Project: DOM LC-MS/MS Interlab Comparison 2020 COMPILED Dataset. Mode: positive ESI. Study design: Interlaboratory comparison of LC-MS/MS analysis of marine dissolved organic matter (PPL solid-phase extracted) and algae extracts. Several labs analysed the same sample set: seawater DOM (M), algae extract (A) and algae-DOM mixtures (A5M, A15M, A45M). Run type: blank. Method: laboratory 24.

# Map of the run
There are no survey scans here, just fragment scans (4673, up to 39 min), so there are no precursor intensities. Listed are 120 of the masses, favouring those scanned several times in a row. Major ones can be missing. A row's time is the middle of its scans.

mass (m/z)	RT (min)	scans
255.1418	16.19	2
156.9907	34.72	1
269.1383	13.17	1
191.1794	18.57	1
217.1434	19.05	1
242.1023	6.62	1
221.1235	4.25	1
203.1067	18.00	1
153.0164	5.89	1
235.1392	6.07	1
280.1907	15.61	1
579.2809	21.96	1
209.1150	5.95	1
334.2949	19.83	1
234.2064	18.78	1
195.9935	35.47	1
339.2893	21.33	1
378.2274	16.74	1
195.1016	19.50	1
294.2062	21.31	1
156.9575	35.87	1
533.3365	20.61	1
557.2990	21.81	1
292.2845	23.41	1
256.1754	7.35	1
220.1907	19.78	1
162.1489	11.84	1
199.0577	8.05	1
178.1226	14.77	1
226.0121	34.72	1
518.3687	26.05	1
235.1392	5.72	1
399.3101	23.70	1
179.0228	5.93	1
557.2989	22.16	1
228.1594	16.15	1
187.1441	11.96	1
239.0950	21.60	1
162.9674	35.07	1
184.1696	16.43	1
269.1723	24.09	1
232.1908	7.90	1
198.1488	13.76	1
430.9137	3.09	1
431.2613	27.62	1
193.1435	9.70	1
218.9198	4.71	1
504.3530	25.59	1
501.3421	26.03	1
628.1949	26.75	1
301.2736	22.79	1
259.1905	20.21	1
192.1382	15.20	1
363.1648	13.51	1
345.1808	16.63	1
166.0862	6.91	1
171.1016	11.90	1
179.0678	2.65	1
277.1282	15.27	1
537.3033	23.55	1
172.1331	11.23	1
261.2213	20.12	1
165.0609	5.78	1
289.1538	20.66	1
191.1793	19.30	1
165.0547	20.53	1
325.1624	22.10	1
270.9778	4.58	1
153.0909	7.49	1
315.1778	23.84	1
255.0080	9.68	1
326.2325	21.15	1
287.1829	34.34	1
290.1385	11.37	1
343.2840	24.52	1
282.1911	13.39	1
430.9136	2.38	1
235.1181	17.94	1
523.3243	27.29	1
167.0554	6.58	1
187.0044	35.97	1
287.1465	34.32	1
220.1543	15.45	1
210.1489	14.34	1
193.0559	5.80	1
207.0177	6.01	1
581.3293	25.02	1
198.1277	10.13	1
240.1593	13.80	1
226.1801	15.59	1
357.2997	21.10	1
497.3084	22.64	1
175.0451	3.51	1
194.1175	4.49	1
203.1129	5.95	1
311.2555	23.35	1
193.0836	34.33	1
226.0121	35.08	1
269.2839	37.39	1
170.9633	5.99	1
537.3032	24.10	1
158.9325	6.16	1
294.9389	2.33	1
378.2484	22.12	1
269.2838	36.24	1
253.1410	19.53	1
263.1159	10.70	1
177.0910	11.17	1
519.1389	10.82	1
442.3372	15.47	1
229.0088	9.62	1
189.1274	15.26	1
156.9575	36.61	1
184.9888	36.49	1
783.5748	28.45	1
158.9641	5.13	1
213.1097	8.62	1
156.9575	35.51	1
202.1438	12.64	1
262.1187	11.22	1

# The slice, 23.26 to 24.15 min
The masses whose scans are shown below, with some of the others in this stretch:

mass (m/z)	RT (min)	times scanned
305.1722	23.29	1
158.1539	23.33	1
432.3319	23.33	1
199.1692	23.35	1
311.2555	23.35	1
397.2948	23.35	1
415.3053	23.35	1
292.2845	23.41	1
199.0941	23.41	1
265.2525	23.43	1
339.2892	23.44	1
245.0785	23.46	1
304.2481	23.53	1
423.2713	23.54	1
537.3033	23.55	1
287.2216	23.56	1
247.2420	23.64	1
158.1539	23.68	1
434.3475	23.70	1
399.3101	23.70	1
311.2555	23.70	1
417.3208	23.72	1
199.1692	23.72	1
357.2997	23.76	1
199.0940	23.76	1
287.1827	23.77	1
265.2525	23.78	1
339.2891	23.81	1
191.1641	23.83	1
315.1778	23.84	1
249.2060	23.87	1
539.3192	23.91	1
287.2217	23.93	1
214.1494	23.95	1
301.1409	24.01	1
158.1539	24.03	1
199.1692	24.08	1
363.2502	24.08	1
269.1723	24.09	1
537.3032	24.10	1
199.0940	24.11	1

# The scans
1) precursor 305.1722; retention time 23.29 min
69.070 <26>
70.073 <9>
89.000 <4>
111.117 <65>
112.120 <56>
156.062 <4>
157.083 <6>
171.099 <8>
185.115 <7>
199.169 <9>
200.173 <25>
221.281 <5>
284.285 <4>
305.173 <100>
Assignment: Small ions: 111.117 C8H15+, 69.070 C5H9+.

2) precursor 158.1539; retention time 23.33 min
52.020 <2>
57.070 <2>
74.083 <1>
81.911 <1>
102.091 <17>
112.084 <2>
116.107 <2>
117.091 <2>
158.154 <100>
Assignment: Ion C9H20NO+, likely [M+H]+ of C9H19NO; structure open. (p = 0.94).
Peak assignments: 57.070 C4H9+; 102.091 C5H12NO+ (loss of C4H8); 116.107 C6H14NO+ (loss of C3H6); 158.154 C9H20NO+ precursor

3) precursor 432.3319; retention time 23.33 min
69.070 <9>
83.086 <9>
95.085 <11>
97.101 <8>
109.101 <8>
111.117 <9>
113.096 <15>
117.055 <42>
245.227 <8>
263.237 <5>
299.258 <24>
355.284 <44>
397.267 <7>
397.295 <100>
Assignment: Tentative composition C23H46NO6+.
Peak assignments: 69.070 C5H9+; 83.086 C6H11+; 95.085 C7H11+; 97.101 C7H13+; 109.101 C8H13+; 111.117 C8H15+; 113.096 C7H13O+; 117.055 C5H9O3+; 299.258 C18H35O3+; 355.284 C21H39O4+ (loss of C2H7NO2); 397.295 C23H41O5+ (loss of H2O + NH3)

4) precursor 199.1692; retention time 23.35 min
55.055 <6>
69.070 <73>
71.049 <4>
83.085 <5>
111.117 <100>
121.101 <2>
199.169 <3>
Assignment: Composition C12H23O2+; not identified further. (p = 1.00).
Ranked candidates for C12H24O3 [M+H-H2O]+: CC(C)C(=O)OCC(C)(C)C(O)C(C)C 0.16; none of these 0.84
Peak assignments: 55.055 C4H7+; 69.070 C5H9+; 83.085 C6H11+; 111.117 C8H15+ (loss of C4H8O2); 199.169 C12H23O2+ precursor

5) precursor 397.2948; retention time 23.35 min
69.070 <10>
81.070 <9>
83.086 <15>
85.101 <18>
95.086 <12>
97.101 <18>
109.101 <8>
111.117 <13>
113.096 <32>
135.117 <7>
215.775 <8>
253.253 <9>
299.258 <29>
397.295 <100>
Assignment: Composition C23H41O5+; not identified further. (p = 0.96).
Peak assignments: 69.070 C5H9+; 81.070 C6H9+; 83.086 C6H11+; 85.101 C6H13+; 95.086 C7H11+; 97.101 C7H13+; 109.101 C8H13+; 111.117 C8H15+; 113.096 C7H13O+; 135.117 C10H15+; 253.253 C17H33O+; 299.258 C18H35O3+ (loss of C5H6O2); 397.295 C23H41O5+ precursor

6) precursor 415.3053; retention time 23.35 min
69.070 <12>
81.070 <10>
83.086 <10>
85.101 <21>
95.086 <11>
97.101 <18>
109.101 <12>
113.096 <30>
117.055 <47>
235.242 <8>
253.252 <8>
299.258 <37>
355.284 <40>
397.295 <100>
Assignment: Ion C23H43O6+, likely [M+H]+ of C23H42O6; structure open. (p = 0.98).
Peak assignments: 69.070 C5H9+; 81.070 C6H9+; 83.086 C6H11+; 85.101 C6H13+; 95.086 C7H11+; 97.101 C7H13+; 109.101 C8H13+; 113.096 C7H13O+; 117.055 C5H9O3+; 235.242 C17H31+; 253.252 C17H33O+; 299.258 C18H35O3+; 355.284 C21H39O4+ (loss of C2H4O2); 397.295 C23H41O5+ (loss of H2O)

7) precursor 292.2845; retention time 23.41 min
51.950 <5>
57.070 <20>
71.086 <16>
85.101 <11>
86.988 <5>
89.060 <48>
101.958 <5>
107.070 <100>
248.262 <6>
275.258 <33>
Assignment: Tentatively 2-(2-dodecoxyethoxy)ethanol, CCCCCCCCCCCCOCCOCCO or a related isomer (C16H34O3, [M+NH4]+). (p = 0.52). Class: Organooxygen compounds.
Peak assignments: 57.070 C4H9+; 71.086 C5H11+; 85.101 C6H13+; 107.070 C4H11O3+; 275.258 C16H35O3+ (loss of NH3)

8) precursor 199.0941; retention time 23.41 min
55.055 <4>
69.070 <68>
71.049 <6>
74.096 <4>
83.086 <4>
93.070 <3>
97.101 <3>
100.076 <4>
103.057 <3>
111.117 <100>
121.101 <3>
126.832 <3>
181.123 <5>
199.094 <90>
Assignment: Tentative composition C8H16NaO4+. (p = 0.68).
Peak assignments: 69.070 C5H9+; 71.049 C4H7O+; 199.094 C8H16NaO4+ precursor

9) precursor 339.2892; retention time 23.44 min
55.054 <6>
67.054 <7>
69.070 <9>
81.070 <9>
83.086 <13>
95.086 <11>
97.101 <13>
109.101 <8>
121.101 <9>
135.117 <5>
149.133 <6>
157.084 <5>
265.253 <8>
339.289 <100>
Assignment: Ion C21H39O3+, likely [M+H-H2O]+ of C21H40O4; structure open. (p = 0.95). Class: Glycerolipids.
Peak assignments: 55.054 C4H7+; 67.054 C5H7+; 69.070 C5H9+; 81.070 C6H9+; 83.086 C6H11+; 95.086 C7H11+; 97.101 C7H13+; 109.101 C8H13+; 121.101 C9H13+; 135.117 C10H15+; 149.133 C11H17+; 265.253 C18H33O+ (loss of C3H6O2); 339.289 C21H39O3+ precursor

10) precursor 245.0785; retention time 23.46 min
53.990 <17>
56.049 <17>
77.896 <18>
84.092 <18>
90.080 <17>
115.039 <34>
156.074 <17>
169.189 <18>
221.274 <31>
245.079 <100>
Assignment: Composition C12H14NaO4+; not identified further. This ion alone may not settle the call.

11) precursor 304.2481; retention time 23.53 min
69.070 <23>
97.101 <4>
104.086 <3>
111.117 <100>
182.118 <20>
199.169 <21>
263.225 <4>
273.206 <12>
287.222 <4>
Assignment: Composition C16H34NO4+; not identified further. (p = 1.00).
Peak assignments: 69.070 C5H9+; 97.101 C7H13+; 111.117 C8H15+; 199.169 C12H23O2+; 273.206 C15H29O4+ (loss of CH5N)

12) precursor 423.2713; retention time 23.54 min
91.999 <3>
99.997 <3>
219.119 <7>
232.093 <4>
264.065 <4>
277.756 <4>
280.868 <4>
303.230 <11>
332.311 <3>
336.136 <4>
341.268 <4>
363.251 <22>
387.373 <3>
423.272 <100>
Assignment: Tentative composition C22H40NaO6+.

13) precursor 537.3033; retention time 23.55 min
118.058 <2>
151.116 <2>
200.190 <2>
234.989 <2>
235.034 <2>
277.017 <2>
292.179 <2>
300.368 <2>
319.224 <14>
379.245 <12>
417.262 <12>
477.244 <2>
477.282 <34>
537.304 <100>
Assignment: Ion C27H46NaO9+, likely [M+Na]+ of C27H46O9; structure open. (p = 0.98).
Peak assignments: 319.224 C18H32NaO3+; 379.245 C20H36NaO5+; 417.262 C23H38NaO5+; 477.282 C25H42NaO7+ (loss of C2H4O2); 537.304 C27H46NaO9+ precursor

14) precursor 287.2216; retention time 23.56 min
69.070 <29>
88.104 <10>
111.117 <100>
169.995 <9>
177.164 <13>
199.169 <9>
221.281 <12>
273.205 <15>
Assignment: Likely 2,2,4-Trimethyl-1,3-pentadienol diisobutyrate, CC(C)C(=O)OCC(C)(C)C(OC(=O)C(C)C)C(C)C or a close isomer (C16H30O4, [M+H]+). (p = 0.71). Class: Carboxylic acids and derivatives.
Ranked candidates for C16H30O4 [M+H]+: 2,2,4-Trimethyl-1,3-pentadienol diisobutyrate, CC(C)C(=O)OCC(C)(C)C(OC(=O)C(C)C)C(C)C 0.44; none of these 0.56
Peak assignments: 69.070 C5H9+; 111.117 C8H15+; 177.164 C13H21+; 199.169 C12H23O2+ (loss of C4H8O2); 273.205 C15H29O4+ (loss of CH2)

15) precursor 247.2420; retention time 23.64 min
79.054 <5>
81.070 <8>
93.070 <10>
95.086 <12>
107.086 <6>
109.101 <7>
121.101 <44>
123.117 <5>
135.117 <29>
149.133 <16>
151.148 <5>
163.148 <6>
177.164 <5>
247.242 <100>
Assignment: Composition C18H31+; not identified further. (p = 1.00).
Peak assignments: 79.054 C6H7+; 81.070 C6H9+; 93.070 C7H9+; 95.086 C7H11+; 107.086 C8H11+; 109.101 C8H13+; 121.101 C9H13+; 123.117 C9H15+; 135.117 C10H15+; 149.133 C11H17+ (loss of C7H14); 151.148 C11H19+ (loss of C7H12); 163.148 C12H19+ (loss of C6H12); 177.164 C13H21+ (loss of C5H10); 247.242 C18H31+ precursor

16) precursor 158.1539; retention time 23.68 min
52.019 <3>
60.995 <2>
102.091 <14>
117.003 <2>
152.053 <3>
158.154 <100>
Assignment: Ion C9H20NO+, likely [M+H]+ of C9H19NO; structure open. (p = 0.91).
Peak assignments: 102.091 C5H12NO+ (loss of C4H8); 158.154 C9H20NO+ precursor

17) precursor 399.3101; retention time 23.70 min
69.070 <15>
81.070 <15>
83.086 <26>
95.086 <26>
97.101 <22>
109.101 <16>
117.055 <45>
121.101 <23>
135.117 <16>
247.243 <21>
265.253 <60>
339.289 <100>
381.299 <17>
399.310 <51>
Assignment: Composition C23H43O5+; not identified further. (p = 1.00). Class: Glycerolipids.
Peak assignments: 69.070 C5H9+; 81.070 C6H9+; 83.086 C6H11+; 95.086 C7H11+; 97.101 C7H13+; 109.101 C8H13+; 117.055 C5H9O3+; 121.101 C9H13+; 135.117 C10H15+; 247.243 C18H31+; 265.253 C18H33O+; 339.289 C21H39O3+ (loss of C2H4O2); 381.299 C23H41O4+ (loss of H2O); 399.310 C23H43O5+ precursor

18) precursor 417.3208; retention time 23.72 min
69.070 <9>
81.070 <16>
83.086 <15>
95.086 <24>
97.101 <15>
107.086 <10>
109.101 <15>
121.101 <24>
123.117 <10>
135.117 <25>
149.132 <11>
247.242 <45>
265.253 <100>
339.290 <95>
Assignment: Ion C23H45O6+, likely [M+H]+ of C23H44O6; structure open. (p = 0.99).
Peak assignments: 69.070 C5H9+; 81.070 C6H9+; 83.086 C6H11+; 95.086 C7H11+; 97.101 C7H13+; 107.086 C8H11+; 109.101 C8H13+; 121.101 C9H13+; 123.117 C9H15+; 135.117 C10H15+; 149.132 C11H17+; 265.253 C18H33O+; 339.290 C21H39O3+ (loss of C2H6O3)

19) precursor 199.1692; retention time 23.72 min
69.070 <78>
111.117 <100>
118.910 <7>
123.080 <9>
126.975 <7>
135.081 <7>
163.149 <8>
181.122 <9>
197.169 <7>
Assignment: Ion C12H23O2+, likely [M+H]+ of C12H22O2; structure open. (p = 0.96).
Ranked candidates for C12H22O2 [M+H]+: 1-Octen-3-yl butyrate, C=CC(CCCCC)OC(=O)CCC 0.33; none of these 0.67
Peak assignments: 69.070 C5H9+; 111.117 C8H15+ (loss of C4H8O2); 163.149 C12H19+ (loss of 2 H2O)

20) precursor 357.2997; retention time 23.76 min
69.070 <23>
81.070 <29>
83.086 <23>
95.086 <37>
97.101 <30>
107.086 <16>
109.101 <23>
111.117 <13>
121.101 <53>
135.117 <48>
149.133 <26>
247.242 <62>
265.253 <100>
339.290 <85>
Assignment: MG 18:1, C21H40O4, [M+H]+ (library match). The chain is known only by its carbons and double bonds. Belongs to monoacylglycerol.
Peak assignments: 69.070 C5H9+; 81.070 C6H9+; 83.086 C6H11+; 95.086 C7H11+; 97.101 C7H13+; 107.086 C8H11+; 109.101 C8H13+; 111.117 C8H15+; 121.101 C9H13+; 135.117 C10H15+; 149.133 C11H17+; 247.242 C18H31+; 265.253 C18H33O+ (loss of C3H8O3); 339.290 C21H39O3+ (loss of H2O)

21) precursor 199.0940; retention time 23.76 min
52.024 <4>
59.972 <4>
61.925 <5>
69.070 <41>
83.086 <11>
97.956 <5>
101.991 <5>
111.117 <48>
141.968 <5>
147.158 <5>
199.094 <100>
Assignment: Tentative composition C8H16NaO4+. (p = 0.68).
Peak assignments: 69.070 C5H9+; 83.086 C6H11+; 199.094 C8H16NaO4+ precursor

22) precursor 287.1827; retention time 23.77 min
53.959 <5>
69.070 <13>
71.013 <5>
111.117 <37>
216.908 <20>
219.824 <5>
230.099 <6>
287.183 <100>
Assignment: Small ions: 111.117 C8H15+, 69.070 C5H9+.

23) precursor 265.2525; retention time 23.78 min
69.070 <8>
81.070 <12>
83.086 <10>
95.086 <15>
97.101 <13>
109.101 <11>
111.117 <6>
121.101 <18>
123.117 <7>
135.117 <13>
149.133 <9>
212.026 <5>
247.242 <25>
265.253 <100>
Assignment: Composition C18H33O+; not identified further. (p = 1.00). Class: Fatty Acyls.
Peak assignments: 69.070 C5H9+; 81.070 C6H9+; 83.086 C6H11+; 95.086 C7H11+; 97.101 C7H13+; 109.101 C8H13+; 111.117 C8H15+; 121.101 C9H13+; 123.117 C9H15+; 135.117 C10H15+; 149.133 C11H17+; 247.242 C18H31+ (loss of H2O); 265.253 C18H33O+ precursor

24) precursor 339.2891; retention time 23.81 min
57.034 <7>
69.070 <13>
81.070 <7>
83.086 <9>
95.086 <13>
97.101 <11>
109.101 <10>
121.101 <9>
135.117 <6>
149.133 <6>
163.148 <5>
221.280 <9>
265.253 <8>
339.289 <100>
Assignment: Elutes with scan 20, and together they fit one molecule, C21H40O4, as [M+H]+ there and [M+H-H2O]+ here. The ion is then C21H39O3+.
Peak assignments: 57.034 C3H5O+; 69.070 C5H9+; 81.070 C6H9+; 83.086 C6H11+; 95.086 C7H11+; 97.101 C7H13+; 109.101 C8H13+; 121.101 C9H13+; 135.117 C10H15+; 149.133 C11H17+; 163.148 C12H19+; 265.253 C18H33O+ (loss of C3H6O2); 339.289 C21H39O3+ precursor

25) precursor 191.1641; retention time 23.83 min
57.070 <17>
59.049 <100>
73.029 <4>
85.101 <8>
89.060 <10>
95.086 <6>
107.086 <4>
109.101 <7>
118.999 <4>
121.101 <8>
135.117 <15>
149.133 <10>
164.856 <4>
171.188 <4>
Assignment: Ion C10H23O3+, likely [M+H]+ of C10H22O3; structure open. (p = 0.95). Class: Organooxygen compounds.
Peak assignments: 57.070 C4H9+; 59.049 C3H7O+; 85.101 C6H13+; 89.060 C4H9O2+; 95.086 C7H11+; 107.086 C8H11+; 109.101 C8H13+; 121.101 C9H13+

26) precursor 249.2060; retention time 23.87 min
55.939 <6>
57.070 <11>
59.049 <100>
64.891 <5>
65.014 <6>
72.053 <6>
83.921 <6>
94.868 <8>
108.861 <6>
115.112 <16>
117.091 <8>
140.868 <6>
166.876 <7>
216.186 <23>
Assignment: Formula candidates: C13H29O4+, score 0.70. If right, neutral C13H28O4, [M+H]+. If C13H29O4+: assigned product ions: 117.091 C6H13O2+, 115.112 C7H15O+, 59.049 C3H7O+, 57.070 C4H9+. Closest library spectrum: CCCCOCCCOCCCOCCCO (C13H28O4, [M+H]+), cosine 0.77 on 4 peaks; too weak to name it.

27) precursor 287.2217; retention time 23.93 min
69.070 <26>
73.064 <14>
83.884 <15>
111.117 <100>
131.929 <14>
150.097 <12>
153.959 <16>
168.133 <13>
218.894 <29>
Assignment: [M+H]+ of C16H30O4; best candidate, uncertain: 2,2,4-Trimethyl-1,3-pentadienol diisobutyrate, CC(C)C(=O)OCC(C)(C)C(OC(=O)C(C)C)C(C)C. (p = 0.65). Class: Carboxylic acids and derivatives.
Ranked candidates for C16H30O4 [M+H]+: 2,2,4-Trimethyl-1,3-pentadienol diisobutyrate, CC(C)C(=O)OCC(C)(C)C(OC(=O)C(C)C)C(C)C 0.65; CCCC(=O)OC(C(C)C)C(C)(C)COC(=O)C(C)C 0.07; 2,4,4-trimethylpentane-1,3-diyl bis(2-methylpropanoate), CC(C)C(=O)OCC(C)C(OC(=O)C(C)C)C(C)(C)C 0.04; none of these 0.24
Peak assignments: 69.070 C5H9+; 111.117 C8H15+

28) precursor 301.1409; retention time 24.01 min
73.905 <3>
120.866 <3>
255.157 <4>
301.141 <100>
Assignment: Composition C16H22NaO4+; not identified further. This ion alone may not settle the call.

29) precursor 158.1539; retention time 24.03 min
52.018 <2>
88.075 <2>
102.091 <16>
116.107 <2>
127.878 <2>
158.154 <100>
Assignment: Ion C9H20NO+, likely [M+H]+ of C9H19NO; structure open. (p = 0.95).
Peak assignments: 88.075 C4H10NO+ (loss of C5H10); 102.091 C5H12NO+ (loss of C4H8); 116.107 C6H14NO+ (loss of C3H6); 158.154 C9H20NO+ precursor

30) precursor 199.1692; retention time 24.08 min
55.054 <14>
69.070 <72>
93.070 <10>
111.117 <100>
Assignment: Composition C12H23O2+; not identified further. (p = 1.00).
Ranked candidates for C12H24O3 [M+H-H2O]+: CC(C)C(=O)OCC(C)(C)C(O)C(C)C 0.16; none of these 0.84
Peak assignments: 55.054 C4H7+; 69.070 C5H9+; 93.070 C7H9+; 111.117 C8H15+ (loss of C4H8O2)

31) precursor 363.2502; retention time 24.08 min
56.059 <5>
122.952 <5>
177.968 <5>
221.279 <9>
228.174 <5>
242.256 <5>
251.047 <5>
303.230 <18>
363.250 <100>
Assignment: Tentative composition C20H36NaO4+. A better scan would help confirm this.

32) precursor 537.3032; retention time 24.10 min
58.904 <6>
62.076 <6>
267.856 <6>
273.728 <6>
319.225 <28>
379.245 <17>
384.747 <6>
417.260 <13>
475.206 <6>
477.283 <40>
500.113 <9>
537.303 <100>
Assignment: Ion C27H46NaO9+, likely [M+Na]+ of C27H46O9; structure open. (p = 0.95).
Peak assignments: 319.225 C18H32NaO3+; 379.245 C20H36NaO5+; 477.283 C25H42NaO7+ (loss of C2H4O2); 537.303 C27H46NaO9+ precursor

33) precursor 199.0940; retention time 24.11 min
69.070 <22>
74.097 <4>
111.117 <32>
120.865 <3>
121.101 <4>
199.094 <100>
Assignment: Tentative composition C8H16NaO4+. (p = 0.68).
Peak assignments: 69.070 C5H9+; 199.094 C8H16NaO4+ precursor

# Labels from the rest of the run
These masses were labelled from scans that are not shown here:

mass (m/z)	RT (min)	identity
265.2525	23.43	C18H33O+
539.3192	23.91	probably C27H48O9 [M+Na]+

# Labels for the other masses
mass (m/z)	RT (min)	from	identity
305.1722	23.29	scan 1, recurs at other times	not assigned (perhaps background, or a peak's tail)
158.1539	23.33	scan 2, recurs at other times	probably C9H19NO [M+H]+ (perhaps background, or a peak's tail)
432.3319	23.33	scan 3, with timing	probably [M+NH4]+ of the molecule that gives 415.3053 (C23H42O6)
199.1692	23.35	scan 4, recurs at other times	C12H23O2+ (perhaps background, or a peak's tail)
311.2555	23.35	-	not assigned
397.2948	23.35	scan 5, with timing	probably [M+H-H2O]+ of the molecule that gives 415.3053 (C23H42O6)
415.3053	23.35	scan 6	probably C23H42O6 [M+H]+
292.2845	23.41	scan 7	tentatively 2-(2-dodecoxyethoxy)ethanol or an isomer, C16H34O3 [M+NH4]+, usually a lab contaminant
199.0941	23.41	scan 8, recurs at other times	tentatively C8H16NaO4+ (perhaps background, or a peak's tail)
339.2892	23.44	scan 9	probably C21H40O4 [M+H-H2O]+
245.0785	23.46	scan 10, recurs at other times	probably C12H14NaO4+ (perhaps background, or a peak's tail)
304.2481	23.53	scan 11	C16H34NO4+
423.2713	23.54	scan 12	tentatively C22H40NaO6+
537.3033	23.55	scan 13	probably C27H46O9 [M+Na]+
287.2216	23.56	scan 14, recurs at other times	likely 2,2,4-Trimethyl-1,3-pentadienol diisobutyrate or an isomer, C16H30O4 [M+H]+, usually a lab contaminant (perhaps background, or a peak's tail)
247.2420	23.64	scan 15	C18H31+
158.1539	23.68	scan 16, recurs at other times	probably C9H19NO [M+H]+ (perhaps background, or a peak's tail)
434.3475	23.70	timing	probably [M+NH4]+ of the molecule that gives 417.3208 (C23H44O6)
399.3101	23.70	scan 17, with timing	probably [M+H-H2O]+ of the molecule that gives 417.3208 (C23H44O6)
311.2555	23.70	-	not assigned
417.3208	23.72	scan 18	probably C23H44O6 [M+H]+
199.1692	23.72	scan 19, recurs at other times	probably C12H22O2 [M+H]+ (perhaps background, or a peak's tail)
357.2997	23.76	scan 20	putatively MG 18:1, C21H40O4 [M+H]+
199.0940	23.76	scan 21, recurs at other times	tentatively C8H16NaO4+ (perhaps background, or a peak's tail)
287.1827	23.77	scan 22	not assigned
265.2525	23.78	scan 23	C18H33O+
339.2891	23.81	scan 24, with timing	probably [M+H-H2O]+ of the molecule that gives 357.2997 (putatively MG 18:1)
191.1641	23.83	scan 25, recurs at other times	probably C10H22O3 [M+H]+ (perhaps background, or a peak's tail)
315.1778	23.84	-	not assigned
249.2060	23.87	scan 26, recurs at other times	not assigned (perhaps background, or a peak's tail)
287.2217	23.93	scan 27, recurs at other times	tentatively 2,2,4-Trimethyl-1,3-pentadienol diisobutyrate, C16H30O4 [M+H]+, usually a lab contaminant (perhaps background, or a peak's tail)
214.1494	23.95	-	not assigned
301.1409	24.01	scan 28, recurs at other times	probably C16H22NaO4+ (perhaps background, or a peak's tail)
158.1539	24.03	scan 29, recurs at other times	probably C9H19NO [M+H]+ (perhaps background, or a peak's tail)
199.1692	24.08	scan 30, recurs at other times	C12H23O2+ (perhaps background, or a peak's tail)
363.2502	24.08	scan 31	tentatively C20H36NaO4+
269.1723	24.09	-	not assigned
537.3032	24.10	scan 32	probably C27H46O9 [M+Na]+
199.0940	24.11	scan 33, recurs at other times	tentatively C8H16NaO4+ (perhaps background, or a peak's tail)

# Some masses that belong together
- At 23.35 min, 3 masses probably come from one molecule, C23H42O6: 415.3053 [M+H]+, 432.3319 [M+NH4]+ and 397.2948 [M+H-H2O]+.
- At 23.72 min, 3 masses probably come from one molecule, C23H44O6: 417.3208 [M+H]+, 434.3475 [M+NH4]+ and 399.3101 [M+H-H2O]+.
- At 23.76 min, 2 masses probably come from one molecule, putatively MG 18:1 (C21H40O4): 357.2997 [M+H]+ and 339.2891 [M+H-H2O]+.